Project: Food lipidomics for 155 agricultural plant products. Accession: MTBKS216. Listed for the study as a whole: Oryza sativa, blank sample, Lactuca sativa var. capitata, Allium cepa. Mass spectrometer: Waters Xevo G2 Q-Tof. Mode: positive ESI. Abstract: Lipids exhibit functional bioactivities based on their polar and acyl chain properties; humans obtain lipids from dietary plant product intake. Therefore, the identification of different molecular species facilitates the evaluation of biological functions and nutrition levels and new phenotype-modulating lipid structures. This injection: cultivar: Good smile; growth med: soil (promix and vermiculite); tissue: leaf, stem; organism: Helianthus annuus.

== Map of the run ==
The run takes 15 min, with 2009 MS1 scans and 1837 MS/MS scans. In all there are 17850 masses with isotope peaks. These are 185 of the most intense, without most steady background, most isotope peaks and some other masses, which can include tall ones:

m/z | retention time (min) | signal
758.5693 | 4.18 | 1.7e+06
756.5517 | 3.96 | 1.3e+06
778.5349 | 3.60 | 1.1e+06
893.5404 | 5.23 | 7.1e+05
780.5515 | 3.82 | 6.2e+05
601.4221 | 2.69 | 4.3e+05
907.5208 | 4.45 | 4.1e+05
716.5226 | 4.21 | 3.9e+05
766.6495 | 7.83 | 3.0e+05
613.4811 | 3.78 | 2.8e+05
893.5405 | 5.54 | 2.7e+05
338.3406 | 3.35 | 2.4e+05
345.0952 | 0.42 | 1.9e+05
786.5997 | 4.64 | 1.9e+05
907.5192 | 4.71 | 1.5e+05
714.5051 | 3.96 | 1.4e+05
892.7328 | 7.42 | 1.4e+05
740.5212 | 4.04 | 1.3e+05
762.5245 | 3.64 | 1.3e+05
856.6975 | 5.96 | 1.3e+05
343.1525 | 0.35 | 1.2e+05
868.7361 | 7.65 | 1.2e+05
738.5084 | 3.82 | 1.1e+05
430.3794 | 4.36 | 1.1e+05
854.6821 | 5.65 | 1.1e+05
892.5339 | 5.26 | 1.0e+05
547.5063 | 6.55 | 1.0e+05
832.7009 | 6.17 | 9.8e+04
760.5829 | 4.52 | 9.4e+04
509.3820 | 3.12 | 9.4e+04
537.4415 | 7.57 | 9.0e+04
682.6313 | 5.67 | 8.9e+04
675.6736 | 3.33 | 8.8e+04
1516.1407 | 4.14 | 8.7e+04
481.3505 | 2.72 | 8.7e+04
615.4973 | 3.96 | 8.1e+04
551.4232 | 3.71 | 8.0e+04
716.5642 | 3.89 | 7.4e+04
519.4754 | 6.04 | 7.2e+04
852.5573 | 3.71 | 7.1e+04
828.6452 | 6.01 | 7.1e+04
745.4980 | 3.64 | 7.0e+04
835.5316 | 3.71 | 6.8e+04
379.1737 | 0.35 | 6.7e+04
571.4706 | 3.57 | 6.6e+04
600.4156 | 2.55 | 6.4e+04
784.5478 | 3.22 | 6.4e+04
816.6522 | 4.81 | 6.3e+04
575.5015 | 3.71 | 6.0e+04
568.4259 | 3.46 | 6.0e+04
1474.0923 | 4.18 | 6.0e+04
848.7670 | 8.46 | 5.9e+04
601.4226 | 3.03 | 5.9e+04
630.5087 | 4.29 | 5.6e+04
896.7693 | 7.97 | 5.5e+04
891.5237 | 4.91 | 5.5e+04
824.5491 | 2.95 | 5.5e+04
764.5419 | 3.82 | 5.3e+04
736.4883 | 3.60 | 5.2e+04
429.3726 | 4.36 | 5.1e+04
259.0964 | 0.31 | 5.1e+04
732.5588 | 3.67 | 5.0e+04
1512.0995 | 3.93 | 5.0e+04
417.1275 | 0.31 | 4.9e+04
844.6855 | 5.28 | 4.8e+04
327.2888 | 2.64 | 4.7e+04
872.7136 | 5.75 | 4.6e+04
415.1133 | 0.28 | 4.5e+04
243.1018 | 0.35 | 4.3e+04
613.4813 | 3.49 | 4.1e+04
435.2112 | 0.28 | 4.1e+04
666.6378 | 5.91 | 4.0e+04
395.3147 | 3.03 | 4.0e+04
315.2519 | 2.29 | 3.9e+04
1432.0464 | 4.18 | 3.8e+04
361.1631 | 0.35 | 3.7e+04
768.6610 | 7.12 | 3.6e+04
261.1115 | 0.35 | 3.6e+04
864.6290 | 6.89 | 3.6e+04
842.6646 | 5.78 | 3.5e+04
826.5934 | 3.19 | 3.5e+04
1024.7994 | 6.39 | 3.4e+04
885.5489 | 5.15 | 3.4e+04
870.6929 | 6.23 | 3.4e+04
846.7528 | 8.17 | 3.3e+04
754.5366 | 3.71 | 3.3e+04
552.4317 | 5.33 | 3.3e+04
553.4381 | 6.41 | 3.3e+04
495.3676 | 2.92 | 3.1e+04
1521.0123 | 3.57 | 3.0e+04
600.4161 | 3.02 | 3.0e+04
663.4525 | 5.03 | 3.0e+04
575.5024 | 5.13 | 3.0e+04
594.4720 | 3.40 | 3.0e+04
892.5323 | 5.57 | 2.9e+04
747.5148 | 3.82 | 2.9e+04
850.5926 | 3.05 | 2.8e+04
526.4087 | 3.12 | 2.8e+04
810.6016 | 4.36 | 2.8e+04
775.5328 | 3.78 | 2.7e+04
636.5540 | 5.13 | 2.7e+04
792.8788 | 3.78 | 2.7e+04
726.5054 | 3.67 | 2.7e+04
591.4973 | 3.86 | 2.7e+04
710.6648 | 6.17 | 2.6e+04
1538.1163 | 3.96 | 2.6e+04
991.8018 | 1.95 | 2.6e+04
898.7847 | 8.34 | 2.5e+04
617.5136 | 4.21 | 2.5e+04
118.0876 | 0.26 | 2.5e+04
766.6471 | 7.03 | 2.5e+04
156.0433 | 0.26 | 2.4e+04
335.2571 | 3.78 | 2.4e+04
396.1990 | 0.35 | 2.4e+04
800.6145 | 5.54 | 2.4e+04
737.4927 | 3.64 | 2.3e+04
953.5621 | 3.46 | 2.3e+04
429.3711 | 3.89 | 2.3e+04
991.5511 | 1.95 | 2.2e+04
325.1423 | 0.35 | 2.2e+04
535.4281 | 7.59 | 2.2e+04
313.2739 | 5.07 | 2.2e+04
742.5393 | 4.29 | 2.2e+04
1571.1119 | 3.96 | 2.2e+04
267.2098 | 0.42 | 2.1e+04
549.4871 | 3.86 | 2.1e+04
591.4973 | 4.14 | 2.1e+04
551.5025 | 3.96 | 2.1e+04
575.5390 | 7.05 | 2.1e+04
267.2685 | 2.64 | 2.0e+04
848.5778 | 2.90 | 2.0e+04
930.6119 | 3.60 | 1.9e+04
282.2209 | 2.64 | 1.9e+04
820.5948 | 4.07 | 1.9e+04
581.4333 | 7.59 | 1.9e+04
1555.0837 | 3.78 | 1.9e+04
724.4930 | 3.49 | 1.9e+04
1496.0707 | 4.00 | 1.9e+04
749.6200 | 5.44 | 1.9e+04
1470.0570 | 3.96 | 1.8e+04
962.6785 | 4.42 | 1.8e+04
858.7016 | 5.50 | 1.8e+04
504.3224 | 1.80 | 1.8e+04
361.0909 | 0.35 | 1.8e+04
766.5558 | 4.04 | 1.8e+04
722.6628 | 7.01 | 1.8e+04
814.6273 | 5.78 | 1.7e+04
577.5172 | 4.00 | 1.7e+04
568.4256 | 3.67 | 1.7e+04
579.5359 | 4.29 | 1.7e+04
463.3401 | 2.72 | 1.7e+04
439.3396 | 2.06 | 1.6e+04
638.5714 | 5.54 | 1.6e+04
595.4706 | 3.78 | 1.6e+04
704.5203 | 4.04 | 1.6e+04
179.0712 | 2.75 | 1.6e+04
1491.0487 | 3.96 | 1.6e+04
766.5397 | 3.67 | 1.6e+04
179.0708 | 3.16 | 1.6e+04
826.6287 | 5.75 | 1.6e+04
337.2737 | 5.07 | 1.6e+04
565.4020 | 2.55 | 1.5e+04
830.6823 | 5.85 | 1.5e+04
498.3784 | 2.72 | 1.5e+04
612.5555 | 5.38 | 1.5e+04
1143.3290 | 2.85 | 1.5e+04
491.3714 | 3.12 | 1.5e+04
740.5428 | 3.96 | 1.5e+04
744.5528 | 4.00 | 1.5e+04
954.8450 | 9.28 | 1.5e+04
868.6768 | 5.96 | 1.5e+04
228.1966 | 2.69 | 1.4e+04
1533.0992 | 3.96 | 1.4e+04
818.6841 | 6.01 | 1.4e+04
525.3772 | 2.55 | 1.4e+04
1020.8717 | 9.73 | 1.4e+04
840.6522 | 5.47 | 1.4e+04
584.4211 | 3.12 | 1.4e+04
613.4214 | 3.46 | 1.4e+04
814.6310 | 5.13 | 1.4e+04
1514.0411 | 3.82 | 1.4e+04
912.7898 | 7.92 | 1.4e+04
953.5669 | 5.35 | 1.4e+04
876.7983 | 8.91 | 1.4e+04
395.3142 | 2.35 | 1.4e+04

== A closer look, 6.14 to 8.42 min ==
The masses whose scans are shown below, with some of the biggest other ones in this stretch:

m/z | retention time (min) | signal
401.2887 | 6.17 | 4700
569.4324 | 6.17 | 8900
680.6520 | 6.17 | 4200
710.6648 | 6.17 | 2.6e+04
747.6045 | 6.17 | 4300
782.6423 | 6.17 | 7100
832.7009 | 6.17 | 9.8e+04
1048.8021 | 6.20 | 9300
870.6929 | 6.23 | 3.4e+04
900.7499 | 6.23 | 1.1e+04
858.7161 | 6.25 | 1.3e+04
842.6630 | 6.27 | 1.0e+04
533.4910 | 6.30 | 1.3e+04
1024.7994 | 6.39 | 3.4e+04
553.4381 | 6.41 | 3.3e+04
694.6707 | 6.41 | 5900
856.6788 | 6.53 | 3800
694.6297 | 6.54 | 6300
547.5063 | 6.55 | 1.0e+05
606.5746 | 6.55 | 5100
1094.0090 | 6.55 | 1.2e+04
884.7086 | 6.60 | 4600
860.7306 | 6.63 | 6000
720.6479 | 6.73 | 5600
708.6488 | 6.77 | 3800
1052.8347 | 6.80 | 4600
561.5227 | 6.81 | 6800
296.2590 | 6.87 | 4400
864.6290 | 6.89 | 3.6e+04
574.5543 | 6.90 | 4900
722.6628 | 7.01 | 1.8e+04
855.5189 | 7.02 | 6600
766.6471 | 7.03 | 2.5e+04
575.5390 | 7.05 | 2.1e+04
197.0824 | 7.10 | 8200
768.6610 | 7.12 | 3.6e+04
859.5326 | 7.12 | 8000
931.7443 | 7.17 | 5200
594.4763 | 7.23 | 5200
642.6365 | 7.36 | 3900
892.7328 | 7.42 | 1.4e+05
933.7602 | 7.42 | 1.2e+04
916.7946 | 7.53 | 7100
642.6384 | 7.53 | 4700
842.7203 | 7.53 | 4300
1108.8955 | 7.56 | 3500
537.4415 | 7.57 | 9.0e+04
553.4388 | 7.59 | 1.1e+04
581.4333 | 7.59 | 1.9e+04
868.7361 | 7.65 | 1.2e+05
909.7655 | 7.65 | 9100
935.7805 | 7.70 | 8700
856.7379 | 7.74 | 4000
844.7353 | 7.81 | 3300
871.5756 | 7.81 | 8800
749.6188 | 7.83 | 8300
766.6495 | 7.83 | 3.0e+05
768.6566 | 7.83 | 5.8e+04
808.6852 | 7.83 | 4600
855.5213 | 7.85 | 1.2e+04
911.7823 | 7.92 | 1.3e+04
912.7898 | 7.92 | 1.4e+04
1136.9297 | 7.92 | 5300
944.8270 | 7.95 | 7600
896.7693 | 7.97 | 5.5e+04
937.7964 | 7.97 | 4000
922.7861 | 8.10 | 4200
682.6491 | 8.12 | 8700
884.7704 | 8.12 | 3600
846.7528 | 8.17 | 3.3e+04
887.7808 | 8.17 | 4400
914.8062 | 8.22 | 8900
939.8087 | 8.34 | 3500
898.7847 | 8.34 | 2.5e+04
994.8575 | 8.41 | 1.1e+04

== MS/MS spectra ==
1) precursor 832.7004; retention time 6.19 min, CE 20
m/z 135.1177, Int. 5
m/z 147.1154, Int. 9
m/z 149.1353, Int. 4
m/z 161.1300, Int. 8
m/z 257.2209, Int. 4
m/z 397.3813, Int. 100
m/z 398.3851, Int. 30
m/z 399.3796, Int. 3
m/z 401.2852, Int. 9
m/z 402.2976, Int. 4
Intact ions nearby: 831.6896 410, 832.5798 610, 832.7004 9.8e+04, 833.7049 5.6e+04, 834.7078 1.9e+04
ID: Level 2: Sitoindoside I | C51H90O7 | [M+NH4]+ | CCCCCCCCCCCCCCCC(=O)OCC1OC(OC2CCC3(C)C(=CCC4C3CCC3(C)C(C(C)CCC(CC)C(C)C)CCC43)C2)C(O)C(O)C1O Chain, branch and double-bond positions are not determined. (Lipids and lipid-like molecules / Steroids and steroid derivatives).
Fragment ions: 135.1177 C10H15+ | 397.3813 C29H49+ | 401.2852 C29H37O+

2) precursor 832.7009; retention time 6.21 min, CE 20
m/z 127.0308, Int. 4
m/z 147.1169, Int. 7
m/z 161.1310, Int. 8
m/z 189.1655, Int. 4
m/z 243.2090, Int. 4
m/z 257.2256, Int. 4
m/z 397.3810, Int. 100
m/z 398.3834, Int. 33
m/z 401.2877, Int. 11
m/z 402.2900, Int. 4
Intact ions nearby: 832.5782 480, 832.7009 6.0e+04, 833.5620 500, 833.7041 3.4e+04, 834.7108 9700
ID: C51H90O7, seen as [M+NH4]+. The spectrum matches Sitoindoside I, CCCCCCCCCCCCCCCC(=O)OCC1OC(OC2CCC3(C)C(=CCC4C3CCC3(C)C(C(C)CCC(CC)C(C)C)CCC43)C2)C(O)C(O)C1O (MSI level 2). Branching and double-bond position are not determined by this spectrum. Class: Lipids and lipid-like molecules > Steroids and steroid derivatives.
Fragment ions: 147.1169 C11H15+ | 243.2090 C18H27+ | 257.2256 C19H29+ | 397.3810 C29H49+ | 401.2877 C22H41O6+

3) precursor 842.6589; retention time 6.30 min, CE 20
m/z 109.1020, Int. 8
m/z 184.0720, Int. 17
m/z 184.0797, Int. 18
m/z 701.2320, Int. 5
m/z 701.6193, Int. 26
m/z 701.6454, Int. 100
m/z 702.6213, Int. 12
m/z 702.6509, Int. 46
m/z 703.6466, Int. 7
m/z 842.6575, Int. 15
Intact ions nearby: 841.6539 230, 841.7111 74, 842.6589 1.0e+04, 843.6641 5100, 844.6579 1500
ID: The ion is C48H93NO8P+. (p = 0.99). Class: Glycerophospholipids.
Fragment ions: 109.1020 C8H13+ | 701.6193 C42H86O5P+ | 701.6454 C46H85O4+ | 842.6575 C48H93NO8P+ (precursor)

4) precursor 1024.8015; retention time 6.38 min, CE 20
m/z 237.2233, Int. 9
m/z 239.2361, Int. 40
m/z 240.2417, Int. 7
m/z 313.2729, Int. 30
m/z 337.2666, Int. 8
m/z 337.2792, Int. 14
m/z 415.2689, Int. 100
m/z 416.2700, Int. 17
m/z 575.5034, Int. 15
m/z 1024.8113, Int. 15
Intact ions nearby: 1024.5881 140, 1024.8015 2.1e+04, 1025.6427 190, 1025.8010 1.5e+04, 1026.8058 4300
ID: Ion C59H110NO12+, likely [M+NH4]+ of C59H106O12; structure open. (p = 0.94). Class: Organooxygen compounds.
Fragment ions: 239.2361 C16H31O+ | 313.2729 C19H37O3+ | 415.2689 C22H39O7+ | 575.5034 C37H67O4+ | 1024.8113 C59H110NO12+ (precursor)
Structure candidates for C59H106O12 [M+NH4]+, most likely first: CCCCCC=CCC=CCCCCCCCC(=O)OCC(COC1OC(C(=O)O)C(O)C(O)C1OC(=O)CCCCCCCCCCCCCCC)OC(=O)CCCCCCCCCCCCCCC: 0.50 | CCCCCC=CCC=CCCCCCCCC(=O)OC(COC(=O)CCCCCCCCCCCCCCC)COC1OC(C(=O)O)C(O)C(O)C1OC(=O)CCCCCCCCCCCCCCC (in silico): 0.03 | something else: 0.47

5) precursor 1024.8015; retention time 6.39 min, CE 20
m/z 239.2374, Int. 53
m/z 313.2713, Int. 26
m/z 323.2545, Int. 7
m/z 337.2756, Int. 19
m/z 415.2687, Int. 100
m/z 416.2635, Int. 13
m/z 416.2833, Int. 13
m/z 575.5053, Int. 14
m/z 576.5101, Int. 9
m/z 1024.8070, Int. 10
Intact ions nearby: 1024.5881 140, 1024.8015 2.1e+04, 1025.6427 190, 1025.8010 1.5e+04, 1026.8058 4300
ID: Ion C59H110NO12+, likely [M+NH4]+ of C59H106O12; structure open. (p = 0.95). Class: Organooxygen compounds.
Fragment ions: 239.2374 C16H31O+ | 337.2756 C21H37O3+ | 415.2687 C22H39O7+ | 416.2635 C21H38NO7+ | 575.5053 C37H67O4+ | 1024.8070 C59H110NO12+ (precursor)
Structure candidates for C59H106O12 [M+NH4]+, most likely first: CCCCCC=CCC=CCCCCCCCC(=O)OCC(COC1OC(C(=O)O)C(O)C(O)C1OC(=O)CCCCCCCCCCCCCCC)OC(=O)CCCCCCCCCCCCCCC: 0.44 | something else: 0.56

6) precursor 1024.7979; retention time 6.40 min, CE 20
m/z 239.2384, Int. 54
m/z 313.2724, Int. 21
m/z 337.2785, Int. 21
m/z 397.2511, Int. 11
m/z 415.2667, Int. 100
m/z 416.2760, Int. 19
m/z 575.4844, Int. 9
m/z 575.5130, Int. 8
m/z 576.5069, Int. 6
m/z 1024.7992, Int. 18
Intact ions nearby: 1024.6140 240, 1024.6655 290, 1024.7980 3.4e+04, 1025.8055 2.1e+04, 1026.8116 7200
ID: The ion is C59H110NO12+. (p = 0.96). Class: Organooxygen compounds.
Fragment ions: 239.2384 C16H31O+ | 313.2724 C19H37O3+ | 337.2785 C24H35N+• | 397.2511 C29H33O+ | 415.2667 C22H39O7+ | 575.4844 C33H67O7+ | 1024.7992 C59H110NO12+ (precursor)

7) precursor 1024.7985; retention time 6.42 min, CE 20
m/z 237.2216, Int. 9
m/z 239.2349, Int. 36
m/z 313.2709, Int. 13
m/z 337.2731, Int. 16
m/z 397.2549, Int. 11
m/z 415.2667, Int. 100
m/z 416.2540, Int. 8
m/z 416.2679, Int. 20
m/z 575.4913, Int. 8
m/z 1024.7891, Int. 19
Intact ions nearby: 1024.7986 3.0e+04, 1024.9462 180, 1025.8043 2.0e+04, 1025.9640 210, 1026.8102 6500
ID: Ion C59H110NO12+, likely [M+NH4]+ of C59H106O12; structure open. (p = 0.93). Class: Organooxygen compounds.
Fragment ions: 237.2216 C16H29O+ | 337.2731 C21H37O3+ | 397.2549 C29H33O+ | 415.2667 C22H39O7+
Structure candidates for C59H106O12 [M+NH4]+, most likely first: CCCCCC=CCC=CCCCCCCCC(=O)OCC(COC1OC(C(=O)O)C(O)C(O)C1OC(=O)CCCCCCCCCCCCCCC)OC(=O)CCCCCCCCCCCCCCC: 0.50 | CCCCCC=CCC=CCCCCCCCC(=O)OC(COC(=O)CCCCCCCCCCCCCCC)COC1OC(C(=O)O)C(O)C(O)C1OC(=O)CCCCCCCCCCCCCCC (in silico): 0.03 | something else: 0.47

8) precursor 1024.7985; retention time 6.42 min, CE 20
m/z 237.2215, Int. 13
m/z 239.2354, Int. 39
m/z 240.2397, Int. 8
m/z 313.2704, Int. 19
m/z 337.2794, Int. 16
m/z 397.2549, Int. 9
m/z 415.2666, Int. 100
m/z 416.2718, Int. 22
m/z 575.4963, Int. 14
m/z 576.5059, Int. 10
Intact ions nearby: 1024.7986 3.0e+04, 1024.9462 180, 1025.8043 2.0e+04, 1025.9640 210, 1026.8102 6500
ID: Ion C59H110NO12+, likely [M+NH4]+ of C59H106O12; structure open. (p = 0.95). Class: Organooxygen compounds.
Fragment ions: 237.2215 C16H29O+ | 239.2354 C16H31O+ | 397.2549 C29H33O+ | 415.2666 C22H39O7+
Structure candidates for C59H106O12 [M+NH4]+, most likely first: CCCCCC=CCC=CCCCCCCCC(=O)OCC(COC1OC(C(=O)O)C(O)C(O)C1OC(=O)CCCCCCCCCCCCCCC)OC(=O)CCCCCCCCCCCCCCC: 0.50 | CCCCCC=CCC=CCCCCCCCC(=O)OC(COC(=O)CCCCCCCCCCCCCCC)COC1OC(C(=O)O)C(O)C(O)C1OC(=O)CCCCCCCCCCCCCCC (in silico): 0.03 | something else: 0.47

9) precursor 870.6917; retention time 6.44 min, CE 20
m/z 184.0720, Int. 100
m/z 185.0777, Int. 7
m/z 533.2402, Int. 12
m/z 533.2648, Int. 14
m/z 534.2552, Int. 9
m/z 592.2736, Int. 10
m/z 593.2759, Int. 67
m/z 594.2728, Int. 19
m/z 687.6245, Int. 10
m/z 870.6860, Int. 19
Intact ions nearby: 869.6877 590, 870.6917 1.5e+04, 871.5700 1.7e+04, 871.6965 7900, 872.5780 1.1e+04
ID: PC 42:2, C50H96NO8P, [M+H]+; phosphatidylcholine by its class-specific fragments. Sum composition; the individual chains are not resolved.
Fragment ions: 870.6860 C50H97NO8P+ (precursor)

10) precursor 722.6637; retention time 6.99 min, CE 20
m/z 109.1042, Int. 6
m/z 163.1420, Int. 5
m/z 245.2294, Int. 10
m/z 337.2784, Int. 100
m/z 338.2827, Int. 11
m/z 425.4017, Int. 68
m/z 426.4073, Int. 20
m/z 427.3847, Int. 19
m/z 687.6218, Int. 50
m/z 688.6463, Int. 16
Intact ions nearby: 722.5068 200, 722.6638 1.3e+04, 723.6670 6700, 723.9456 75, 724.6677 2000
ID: The ion is C45H88NO5+. (p = 0.99). Class: Glycerolipids.
Fragment ions: 337.2784 C24H35N+• | 425.4017 C27H53O3+

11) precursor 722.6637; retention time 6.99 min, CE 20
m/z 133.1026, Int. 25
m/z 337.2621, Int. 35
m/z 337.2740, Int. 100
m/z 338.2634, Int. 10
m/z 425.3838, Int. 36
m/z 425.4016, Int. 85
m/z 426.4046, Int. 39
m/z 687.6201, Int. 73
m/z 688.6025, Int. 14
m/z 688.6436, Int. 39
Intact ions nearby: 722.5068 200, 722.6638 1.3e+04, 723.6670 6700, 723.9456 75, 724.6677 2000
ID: The ion is C45H88NO5+. (p = 0.99). Class: Glycerolipids.
Fragment ions: 337.2621 C20H35NO3+• | 337.2740 C21H37O3+ | 425.4016 C27H53O3+

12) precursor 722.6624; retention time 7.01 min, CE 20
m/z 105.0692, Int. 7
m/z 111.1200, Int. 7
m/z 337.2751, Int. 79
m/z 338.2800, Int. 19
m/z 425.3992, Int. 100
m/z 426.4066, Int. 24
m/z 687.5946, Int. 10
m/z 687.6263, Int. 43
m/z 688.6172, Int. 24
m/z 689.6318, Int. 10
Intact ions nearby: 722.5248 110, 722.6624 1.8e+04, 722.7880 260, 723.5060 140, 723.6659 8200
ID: DG 18:2_24:0, C45H84O5, [M+NH4]+; diacylglycerol by its class-specific fragments. Chain lengths come from the fragments; sn-positions and double-bond positions are open.
Fragment ions: 105.0692 C8H9+ | 337.2751 C21H37O3+ | 425.3992 C27H53O3+ | 687.6263 C45H83O4+ loss of H2O + NH3

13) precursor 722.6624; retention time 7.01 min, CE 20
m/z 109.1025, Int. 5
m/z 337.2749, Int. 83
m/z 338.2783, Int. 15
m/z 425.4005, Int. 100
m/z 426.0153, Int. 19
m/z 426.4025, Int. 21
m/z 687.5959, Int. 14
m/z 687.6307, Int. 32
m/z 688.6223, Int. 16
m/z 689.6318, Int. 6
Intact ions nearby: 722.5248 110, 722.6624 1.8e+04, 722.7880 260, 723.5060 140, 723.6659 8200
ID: [M+NH4]+ of DG 18:2_24:0, C45H84O5 (rule-based lipid annotation).
Fragment ions: 337.2749 C21H37O3+ | 425.4005 C27H53O3+ | 687.6307 C45H83O4+ loss of H2O + NH3 | 688.6223 C44H82NO4+

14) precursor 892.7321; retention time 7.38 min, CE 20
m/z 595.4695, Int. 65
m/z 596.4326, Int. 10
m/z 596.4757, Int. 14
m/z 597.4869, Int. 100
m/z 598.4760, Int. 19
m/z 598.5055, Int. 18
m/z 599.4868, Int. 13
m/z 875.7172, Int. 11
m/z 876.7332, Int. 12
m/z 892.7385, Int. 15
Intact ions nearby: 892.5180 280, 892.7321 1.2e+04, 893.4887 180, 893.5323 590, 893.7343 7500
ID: Level 3: TG 54:8 | C57H94O6 | [M+NH4]+. Only the total of carbons and double bonds is known.
Fragment ions: 595.4695 C39H63O4+ | 596.4326 C37H58NO5+ | 597.4869 C39H65O4+ | 598.5055 C35H68NO6+ | 599.4868 C38H65NO4+• | 875.7172 C57H95O6+ loss of NH3 | 892.7385 C57H98NO6+ (precursor)

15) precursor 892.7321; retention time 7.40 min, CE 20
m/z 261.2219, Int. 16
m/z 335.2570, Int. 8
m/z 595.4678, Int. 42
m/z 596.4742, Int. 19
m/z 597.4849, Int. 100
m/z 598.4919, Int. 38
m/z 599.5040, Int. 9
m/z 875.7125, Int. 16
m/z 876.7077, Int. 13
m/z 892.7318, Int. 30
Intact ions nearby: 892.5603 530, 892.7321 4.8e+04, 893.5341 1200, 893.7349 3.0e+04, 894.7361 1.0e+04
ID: [M+NH4]+ of TG 54:8, C57H94O6 (rule-based lipid annotation).
Fragment ions: 261.2219 C18H29O+ | 335.2570 C21H35O3+ | 595.4678 C39H63O4+ | 597.4849 C39H65O4+ | 598.4919 C39H66O4+• | 599.5040 C39H67O4+ | 875.7125 C57H95O6+ loss of NH3 | 876.7077 C56H94NO6+ loss of CH4 | 892.7318 C57H98NO6+ (precursor)

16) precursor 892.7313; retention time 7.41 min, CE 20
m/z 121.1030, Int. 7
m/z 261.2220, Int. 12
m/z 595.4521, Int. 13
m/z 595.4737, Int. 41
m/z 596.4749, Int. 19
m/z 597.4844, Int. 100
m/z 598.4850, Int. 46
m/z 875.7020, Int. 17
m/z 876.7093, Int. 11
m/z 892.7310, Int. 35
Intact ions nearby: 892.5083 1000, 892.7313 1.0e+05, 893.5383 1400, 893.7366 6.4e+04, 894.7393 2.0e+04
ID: The ion is C57H98NO6+. (p = 0.99). Class: Glycerolipids.
Fragment ions: 261.2220 C18H29O+ | 595.4737 C39H63O4+ | 597.4844 C39H65O4+ | 876.7093 C56H94NO6+ loss of CH4 | 892.7310 C57H98NO6+ (precursor)

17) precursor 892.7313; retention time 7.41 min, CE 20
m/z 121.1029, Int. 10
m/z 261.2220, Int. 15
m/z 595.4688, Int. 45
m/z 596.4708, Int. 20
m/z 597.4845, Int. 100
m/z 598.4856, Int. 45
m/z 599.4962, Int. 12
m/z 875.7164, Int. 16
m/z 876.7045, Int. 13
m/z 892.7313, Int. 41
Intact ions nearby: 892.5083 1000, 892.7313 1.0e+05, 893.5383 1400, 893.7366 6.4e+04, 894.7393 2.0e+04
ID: The ion is C57H98NO6+. (p = 0.99). Class: Glycerolipids.
Fragment ions: 261.2220 C18H29O+ | 595.4688 C39H63O4+ | 597.4845 C39H65O4+ | 875.7164 C57H95O6+ loss of NH3 | 876.7045 C56H94NO6+ loss of CH4 | 892.7313 C57H98NO6+ (precursor)

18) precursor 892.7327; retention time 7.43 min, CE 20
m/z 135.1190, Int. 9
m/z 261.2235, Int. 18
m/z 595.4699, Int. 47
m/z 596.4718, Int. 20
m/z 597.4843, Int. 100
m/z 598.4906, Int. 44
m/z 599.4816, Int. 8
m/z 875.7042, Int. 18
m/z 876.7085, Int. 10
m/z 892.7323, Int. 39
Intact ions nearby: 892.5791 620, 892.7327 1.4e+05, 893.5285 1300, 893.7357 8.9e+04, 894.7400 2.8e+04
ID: Lipid: TG 54:8 (C57H94O6, [M+NH4]+). Sum composition; the individual chains are not resolved.
Fragment ions: 595.4699 C39H63O4+ | 597.4843 C39H65O4+ | 876.7085 C56H94NO6+ loss of CH4 | 892.7323 C57H98NO6+ (precursor)

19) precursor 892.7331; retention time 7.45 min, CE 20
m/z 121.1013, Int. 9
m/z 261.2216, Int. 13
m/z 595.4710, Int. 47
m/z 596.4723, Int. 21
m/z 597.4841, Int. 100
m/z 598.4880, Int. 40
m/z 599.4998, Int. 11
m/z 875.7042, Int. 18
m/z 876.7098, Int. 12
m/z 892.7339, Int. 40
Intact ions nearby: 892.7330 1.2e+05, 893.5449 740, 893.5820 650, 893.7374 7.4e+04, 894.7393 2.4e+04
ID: triacylglycerol; TG 54:8; C57H94O6; [M+NH4]+. Sum composition; the individual chains are not resolved.
Fragment ions: 121.1013 C9H13+ | 261.2216 C18H29O+ | 595.4710 C39H63O4+ | 597.4841 C39H65O4+ | 599.4998 C39H67O4+ | 876.7098 C56H94NO6+ loss of CH4 | 892.7339 C57H98NO6+ (precursor)

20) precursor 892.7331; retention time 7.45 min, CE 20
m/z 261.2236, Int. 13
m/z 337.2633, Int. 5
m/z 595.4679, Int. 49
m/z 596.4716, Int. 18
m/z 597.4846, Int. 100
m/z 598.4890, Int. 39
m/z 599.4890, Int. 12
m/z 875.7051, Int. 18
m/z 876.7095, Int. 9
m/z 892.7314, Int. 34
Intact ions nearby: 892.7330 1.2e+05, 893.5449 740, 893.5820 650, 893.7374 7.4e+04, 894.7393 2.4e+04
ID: Level 3: TG 54:8 | C57H94O6 | [M+NH4]+.
Fragment ions: 595.4679 C39H63O4+ | 597.4846 C39H65O4+ | 876.7095 C56H94NO6+ loss of CH4 | 892.7314 C57H98NO6+ (precursor)

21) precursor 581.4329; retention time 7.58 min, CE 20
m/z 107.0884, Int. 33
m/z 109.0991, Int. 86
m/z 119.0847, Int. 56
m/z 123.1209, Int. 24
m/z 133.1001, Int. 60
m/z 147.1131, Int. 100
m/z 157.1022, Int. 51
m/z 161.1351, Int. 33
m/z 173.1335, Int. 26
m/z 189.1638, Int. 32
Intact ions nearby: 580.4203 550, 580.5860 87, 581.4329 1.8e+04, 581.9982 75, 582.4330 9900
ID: Tentative composition C41H57O2+. This scan alone may not settle the call. Much of the strong signal is not assigned to this ion.

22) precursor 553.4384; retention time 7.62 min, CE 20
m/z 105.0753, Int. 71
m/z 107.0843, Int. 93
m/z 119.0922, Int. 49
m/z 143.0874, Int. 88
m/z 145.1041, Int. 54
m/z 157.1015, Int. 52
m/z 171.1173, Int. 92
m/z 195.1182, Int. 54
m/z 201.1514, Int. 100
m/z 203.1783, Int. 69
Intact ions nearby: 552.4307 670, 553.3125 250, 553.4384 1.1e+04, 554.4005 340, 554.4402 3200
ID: Tentative composition C40H57O+. Much of the strong signal is not assigned to this ion.

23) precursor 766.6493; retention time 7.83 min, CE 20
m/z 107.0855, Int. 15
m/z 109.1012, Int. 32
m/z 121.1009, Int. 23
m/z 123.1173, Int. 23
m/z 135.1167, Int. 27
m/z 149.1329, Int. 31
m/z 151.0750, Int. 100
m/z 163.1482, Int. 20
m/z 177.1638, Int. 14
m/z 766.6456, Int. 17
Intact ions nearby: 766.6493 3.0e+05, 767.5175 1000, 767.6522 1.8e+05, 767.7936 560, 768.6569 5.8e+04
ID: Ion C53H84NO2+, likely [M+NH4]+ of C53H80O2; structure open. (p = 0.85).
Fragment ions: 107.0855 C8H11+ | 109.1012 C8H13+ | 121.1009 C9H13+ | 123.1173 C9H15+ | 135.1167 C10H15+ | 149.1329 C11H17+ | 151.0750 C9H11O2+ | 163.1482 C12H19+ | 177.1638 C13H21+ | 766.6456 C53H84NO2+ (precursor)
Structure candidates for C53H80O2 [M+NH4]+, most likely first: Plastoquinone, CC(C)=CCCC(C)=CCCC(C)=CCCC(C)=CCCC(C)=CCCC(C)=CCCC(C)=CCCC(C)=CCCC(C)=CCC1=CC(=O)C(C)=C(C)C1=O: 0.46 | CC(C)=CCCC(C)=CCCC(C)=CCCC(C)=CCCC(C)=CCCC=C(C)CCC(C)=CCCC(C)=CCCC(C)=CCC1=CC(=O)C(C)=C(C)C1=O: 0.04 | something else: 0.50

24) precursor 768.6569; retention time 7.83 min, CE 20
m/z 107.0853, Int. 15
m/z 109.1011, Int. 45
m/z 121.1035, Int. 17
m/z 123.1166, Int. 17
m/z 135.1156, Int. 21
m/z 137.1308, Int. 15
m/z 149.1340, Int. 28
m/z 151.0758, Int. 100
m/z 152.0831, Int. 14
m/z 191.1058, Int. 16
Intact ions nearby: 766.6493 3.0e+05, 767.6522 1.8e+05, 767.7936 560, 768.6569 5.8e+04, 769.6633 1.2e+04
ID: Ion C53H86NO2+, likely [M+NH4]+ of C53H82O2; structure open. (p = 0.85). Class: Prenol lipids. This scan alone may not settle the call.
Fragment ions: 107.0853 C8H11+ | 109.1011 C8H13+ | 123.1166 C9H15+ | 151.0758 C9H11O2+ | 152.0831 C9H12O2+• | 191.1058 C12H15O2+
Structure candidates for C53H82O2 [M+NH4]+, most likely first: plastochromanol 8, CC(C)=CCCC(C)=CCCC(C)=CCCC(C)=CCCC(C)=CCCC(C)=CCCC(C)=CCCC(C)=CCCC1(C)CCc2cc(O)c(C)c(C)c2O1: 0.23 | plastoquinol-9, CC(C)=CCCC(C)=CCCC(C)=CCCC(C)=CCCC(C)=CCCC(C)=CCCC(C)=CCCC(C)=CCCC(C)=CCc1cc(O)c(C)c(C)c1O: 0.10 | something else: 0.67

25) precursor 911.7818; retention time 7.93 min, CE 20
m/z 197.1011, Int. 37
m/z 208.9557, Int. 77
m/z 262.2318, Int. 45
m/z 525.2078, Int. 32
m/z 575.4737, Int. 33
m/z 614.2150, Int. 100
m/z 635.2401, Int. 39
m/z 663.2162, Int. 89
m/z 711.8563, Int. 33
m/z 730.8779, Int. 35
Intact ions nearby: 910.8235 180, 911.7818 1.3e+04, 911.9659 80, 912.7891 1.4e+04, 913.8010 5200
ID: Tentative composition C57H103N2O6+. Another ion of the same compound would help confirm this. Much of the strong signal is not assigned to this ion.

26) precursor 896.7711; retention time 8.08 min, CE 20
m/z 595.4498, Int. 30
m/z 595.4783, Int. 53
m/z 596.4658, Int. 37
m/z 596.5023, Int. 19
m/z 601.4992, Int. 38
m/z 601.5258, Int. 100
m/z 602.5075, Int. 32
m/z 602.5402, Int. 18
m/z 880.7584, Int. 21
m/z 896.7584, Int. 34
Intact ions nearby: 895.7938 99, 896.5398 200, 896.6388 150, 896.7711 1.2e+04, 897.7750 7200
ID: Tentative composition C57H102NO6+. (p = 0.90). Class: Glycerolipids.
Fragment ions: 595.4783 C35H65NO6+• | 596.4658 C38H62NO4+ | 596.5023 C39H66NO3+ | 602.5402 C43H70O+•

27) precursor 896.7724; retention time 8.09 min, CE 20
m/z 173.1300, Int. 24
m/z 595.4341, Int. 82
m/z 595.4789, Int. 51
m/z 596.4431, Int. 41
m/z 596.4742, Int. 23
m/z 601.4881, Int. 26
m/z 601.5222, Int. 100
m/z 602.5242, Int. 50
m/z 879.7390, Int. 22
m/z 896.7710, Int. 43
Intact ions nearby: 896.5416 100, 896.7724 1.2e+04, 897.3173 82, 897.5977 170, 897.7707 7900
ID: Tentative composition C57H102NO6+. (p = 0.75). Class: Glycerolipids.
Fragment ions: 595.4789 C35H65NO6+• | 596.4431 C38H60O5+• | 601.5222 C39H69O4+ | 879.7390 C57H99O6+ loss of NH3 | 896.7710 C57H102NO6+ (precursor)

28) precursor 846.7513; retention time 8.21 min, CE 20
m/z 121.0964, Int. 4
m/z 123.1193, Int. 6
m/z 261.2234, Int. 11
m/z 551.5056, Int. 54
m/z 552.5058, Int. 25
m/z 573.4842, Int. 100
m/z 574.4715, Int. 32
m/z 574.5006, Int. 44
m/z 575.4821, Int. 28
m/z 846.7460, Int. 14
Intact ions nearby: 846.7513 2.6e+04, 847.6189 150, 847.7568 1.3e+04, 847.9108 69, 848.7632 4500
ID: The ion is C53H100NO6+. (p = 0.93). Class: Glycerolipids. This scan alone may not settle the call.
Fragment ions: 551.5056 C35H67O4+ | 573.4842 C37H65O4+ | 574.5006 C33H68NO6+ | 846.7460 C53H100NO6+ (precursor)

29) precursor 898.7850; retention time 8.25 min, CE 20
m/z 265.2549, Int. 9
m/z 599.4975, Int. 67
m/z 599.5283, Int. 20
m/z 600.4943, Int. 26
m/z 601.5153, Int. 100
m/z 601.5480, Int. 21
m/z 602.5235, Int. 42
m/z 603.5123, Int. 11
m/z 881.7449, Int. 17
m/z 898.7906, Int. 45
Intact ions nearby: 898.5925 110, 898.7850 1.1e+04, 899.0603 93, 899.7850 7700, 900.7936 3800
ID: The ion is C57H104NO6+. (p = 0.95). Class: Glycerolipids. This scan alone may not settle the call.
Fragment ions: 601.5153 C39H69O4+ | 602.5235 C39H70O4+• | 898.7906 C57H104NO6+ (precursor)

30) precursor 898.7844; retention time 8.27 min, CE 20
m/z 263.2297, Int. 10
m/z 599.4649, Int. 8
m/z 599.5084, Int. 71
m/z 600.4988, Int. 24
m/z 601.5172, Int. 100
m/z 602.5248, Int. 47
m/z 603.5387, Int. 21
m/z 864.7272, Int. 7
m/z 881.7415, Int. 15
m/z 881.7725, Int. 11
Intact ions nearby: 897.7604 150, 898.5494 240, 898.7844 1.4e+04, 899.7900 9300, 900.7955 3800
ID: The ion is C57H104NO6+. (p = 0.97). Class: Glycerolipids. This scan alone may not settle the call.
Fragment ions: 599.4649 C38H63O5+ | 600.4988 C38H66NO4+ | 601.5172 C39H69O4+ | 602.5248 C39H70O4+• | 603.5387 C39H71O4+

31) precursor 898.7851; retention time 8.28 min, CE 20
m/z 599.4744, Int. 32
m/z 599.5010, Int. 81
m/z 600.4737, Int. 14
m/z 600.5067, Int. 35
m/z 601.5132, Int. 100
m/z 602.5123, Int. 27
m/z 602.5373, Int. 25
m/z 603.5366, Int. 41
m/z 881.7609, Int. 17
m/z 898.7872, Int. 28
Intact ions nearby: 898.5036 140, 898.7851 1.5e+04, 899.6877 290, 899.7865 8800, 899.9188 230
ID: The ion is C57H104NO6+. (p = 0.99). Class: Glycerolipids.
Fragment ions: 599.5010 C39H67O4+ | 600.4737 C38H64O5+• | 602.5123 C38H68NO4+ | 602.5373 C35H72NO6+ | 603.5366 C39H71O4+ | 881.7609 C57H101O6+ loss of NH3 | 898.7872 C57H104NO6+ (precursor)

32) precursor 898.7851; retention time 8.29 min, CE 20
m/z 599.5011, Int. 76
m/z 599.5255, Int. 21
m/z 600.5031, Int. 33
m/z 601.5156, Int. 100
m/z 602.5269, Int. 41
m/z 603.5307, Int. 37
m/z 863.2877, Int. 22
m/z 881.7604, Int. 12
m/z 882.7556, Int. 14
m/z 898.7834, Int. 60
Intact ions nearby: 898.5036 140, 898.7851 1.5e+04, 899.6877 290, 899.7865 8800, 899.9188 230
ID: Tentative composition C57H104NO6+. (p = 0.88).
Fragment ions: 599.5011 C39H67O4+ | 599.5255 C36H71O6+ | 601.5156 C39H69O4+ | 602.5269 C39H70O4+• | 603.5307 C39H71O4+ | 881.7604 C57H101O6+ loss of NH3 | 882.7556 C56H100NO6+ loss of CH4 | 898.7834 C57H104NO6+ (precursor)

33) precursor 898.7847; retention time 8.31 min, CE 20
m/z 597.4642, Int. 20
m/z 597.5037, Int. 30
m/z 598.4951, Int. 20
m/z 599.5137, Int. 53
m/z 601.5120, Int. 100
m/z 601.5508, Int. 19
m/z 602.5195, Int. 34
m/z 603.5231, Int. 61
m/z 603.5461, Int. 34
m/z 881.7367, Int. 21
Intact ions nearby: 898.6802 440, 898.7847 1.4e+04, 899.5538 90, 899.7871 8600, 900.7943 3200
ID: The ion is C57H104NO6+.

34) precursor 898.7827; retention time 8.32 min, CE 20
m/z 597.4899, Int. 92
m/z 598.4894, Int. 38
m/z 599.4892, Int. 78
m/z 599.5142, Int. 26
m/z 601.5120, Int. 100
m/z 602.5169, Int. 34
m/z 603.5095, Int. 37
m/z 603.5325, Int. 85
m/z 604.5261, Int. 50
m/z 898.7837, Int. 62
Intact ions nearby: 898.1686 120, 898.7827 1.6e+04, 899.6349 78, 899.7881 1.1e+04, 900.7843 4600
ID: The ion is C57H104NO6+. (p = 0.94). Class: Glycerolipids.
Fragment ions: 597.4899 C39H65O4+ | 599.4892 C38H65NO4+• | 603.5325 C39H71O4+ | 604.5261 C38H70NO4+ | 898.7837 C57H104NO6+ (precursor)

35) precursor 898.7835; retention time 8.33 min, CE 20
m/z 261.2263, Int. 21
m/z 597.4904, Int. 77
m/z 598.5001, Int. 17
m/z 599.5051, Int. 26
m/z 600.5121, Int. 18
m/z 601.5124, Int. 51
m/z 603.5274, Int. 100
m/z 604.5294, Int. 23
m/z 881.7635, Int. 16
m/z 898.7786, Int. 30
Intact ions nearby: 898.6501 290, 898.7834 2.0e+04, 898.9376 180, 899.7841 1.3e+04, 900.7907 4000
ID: Tentative composition C57H104NO6+.

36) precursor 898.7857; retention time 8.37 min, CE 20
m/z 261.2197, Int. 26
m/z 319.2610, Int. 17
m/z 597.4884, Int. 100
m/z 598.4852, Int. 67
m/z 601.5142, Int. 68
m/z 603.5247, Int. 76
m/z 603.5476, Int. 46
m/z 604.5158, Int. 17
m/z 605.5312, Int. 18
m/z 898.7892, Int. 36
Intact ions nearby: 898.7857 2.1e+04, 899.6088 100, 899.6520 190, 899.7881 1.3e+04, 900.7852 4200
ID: The ion is C57H104NO6+. (p = 0.96). Class: Glycerolipids. This scan alone may not settle the call.
Fragment ions: 261.2197 C18H29O+ | 319.2610 C21H35O2+ | 597.4884 C39H65O4+ | 598.4852 C38H64NO4+ | 603.5247 C38H69NO4+• | 898.7892 C57H104NO6+ (precursor)

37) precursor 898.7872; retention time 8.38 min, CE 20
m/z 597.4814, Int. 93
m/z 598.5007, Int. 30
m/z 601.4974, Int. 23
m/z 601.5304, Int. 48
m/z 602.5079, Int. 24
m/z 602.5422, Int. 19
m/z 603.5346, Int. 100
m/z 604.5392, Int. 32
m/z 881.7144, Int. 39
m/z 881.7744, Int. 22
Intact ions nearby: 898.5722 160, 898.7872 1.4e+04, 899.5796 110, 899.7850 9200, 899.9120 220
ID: The ion is C57H104NO6+.

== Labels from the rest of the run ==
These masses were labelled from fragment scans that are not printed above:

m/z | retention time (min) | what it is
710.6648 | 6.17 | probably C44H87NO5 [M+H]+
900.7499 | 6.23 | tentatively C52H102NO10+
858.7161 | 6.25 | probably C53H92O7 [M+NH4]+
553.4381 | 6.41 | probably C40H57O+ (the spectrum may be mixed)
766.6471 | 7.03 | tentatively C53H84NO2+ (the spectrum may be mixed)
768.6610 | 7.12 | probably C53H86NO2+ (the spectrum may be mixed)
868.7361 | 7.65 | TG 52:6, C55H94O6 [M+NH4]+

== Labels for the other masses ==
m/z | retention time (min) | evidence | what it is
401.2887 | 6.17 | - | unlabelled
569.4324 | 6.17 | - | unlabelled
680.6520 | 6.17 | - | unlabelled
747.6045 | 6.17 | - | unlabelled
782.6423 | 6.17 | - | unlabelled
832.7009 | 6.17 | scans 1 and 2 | putatively Sitoindoside I or an isomer, C51H90O7 [M+NH4]+
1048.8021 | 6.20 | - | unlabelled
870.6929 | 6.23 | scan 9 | PC 42:2, C50H96NO8P [M+H]+
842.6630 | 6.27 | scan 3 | C48H93NO8P+
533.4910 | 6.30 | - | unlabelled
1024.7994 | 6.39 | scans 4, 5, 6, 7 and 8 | probably C59H106O12 [M+NH4]+
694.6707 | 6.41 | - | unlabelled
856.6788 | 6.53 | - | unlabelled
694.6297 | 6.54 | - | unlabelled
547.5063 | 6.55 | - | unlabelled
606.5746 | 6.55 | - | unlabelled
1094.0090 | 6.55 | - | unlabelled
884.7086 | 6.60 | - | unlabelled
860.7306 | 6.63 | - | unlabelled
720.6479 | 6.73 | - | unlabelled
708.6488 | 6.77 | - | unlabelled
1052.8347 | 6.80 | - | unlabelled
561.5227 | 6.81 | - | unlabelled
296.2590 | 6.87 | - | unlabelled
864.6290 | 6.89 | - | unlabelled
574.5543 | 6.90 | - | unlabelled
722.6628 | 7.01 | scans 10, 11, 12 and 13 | DG 18:2_24:0, C45H84O5 [M+NH4]+
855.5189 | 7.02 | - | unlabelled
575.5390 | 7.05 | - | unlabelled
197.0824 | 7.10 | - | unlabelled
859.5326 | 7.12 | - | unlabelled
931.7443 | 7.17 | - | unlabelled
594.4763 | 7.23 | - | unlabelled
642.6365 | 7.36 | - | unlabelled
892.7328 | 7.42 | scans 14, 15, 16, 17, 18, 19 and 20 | TG 54:8, C57H94O6 [M+NH4]+
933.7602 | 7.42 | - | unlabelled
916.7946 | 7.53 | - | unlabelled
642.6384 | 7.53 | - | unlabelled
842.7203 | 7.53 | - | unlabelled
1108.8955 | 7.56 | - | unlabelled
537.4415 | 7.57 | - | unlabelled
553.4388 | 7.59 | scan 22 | tentatively C40H57O+ (the spectrum may be mixed)
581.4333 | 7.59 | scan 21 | tentatively C41H57O2+ (the spectrum may be mixed)
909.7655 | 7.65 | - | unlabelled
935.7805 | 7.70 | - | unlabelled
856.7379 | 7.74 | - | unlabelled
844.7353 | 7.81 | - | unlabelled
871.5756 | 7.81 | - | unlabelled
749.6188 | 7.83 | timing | probably [M+H]+ of the molecule that gives 766.6495 (C53H80O2)
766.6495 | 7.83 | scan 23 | probably C53H80O2 [M+NH4]+
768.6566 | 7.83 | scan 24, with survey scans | probably an isotope peak of 766.6495, and not the ion that its scan alone suggests
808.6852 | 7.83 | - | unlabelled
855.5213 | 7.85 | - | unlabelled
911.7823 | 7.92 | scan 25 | tentatively C57H103N2O6+ (the spectrum may be mixed)
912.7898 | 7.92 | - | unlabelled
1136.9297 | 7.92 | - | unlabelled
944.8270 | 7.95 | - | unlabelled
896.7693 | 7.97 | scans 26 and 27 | tentatively C57H102NO6+
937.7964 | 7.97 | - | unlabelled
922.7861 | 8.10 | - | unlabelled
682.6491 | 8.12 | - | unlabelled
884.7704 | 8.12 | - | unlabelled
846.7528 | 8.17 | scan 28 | probably C53H100NO6+
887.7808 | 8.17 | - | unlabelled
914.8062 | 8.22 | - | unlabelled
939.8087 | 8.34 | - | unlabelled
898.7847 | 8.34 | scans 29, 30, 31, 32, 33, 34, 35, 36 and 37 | probably C57H104NO6+
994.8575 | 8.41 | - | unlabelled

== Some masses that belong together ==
- At 7.83 min, 2 masses probably come from one molecule, C53H80O2: 766.6495 [M+NH4]+ and 749.6188 [M+H]+.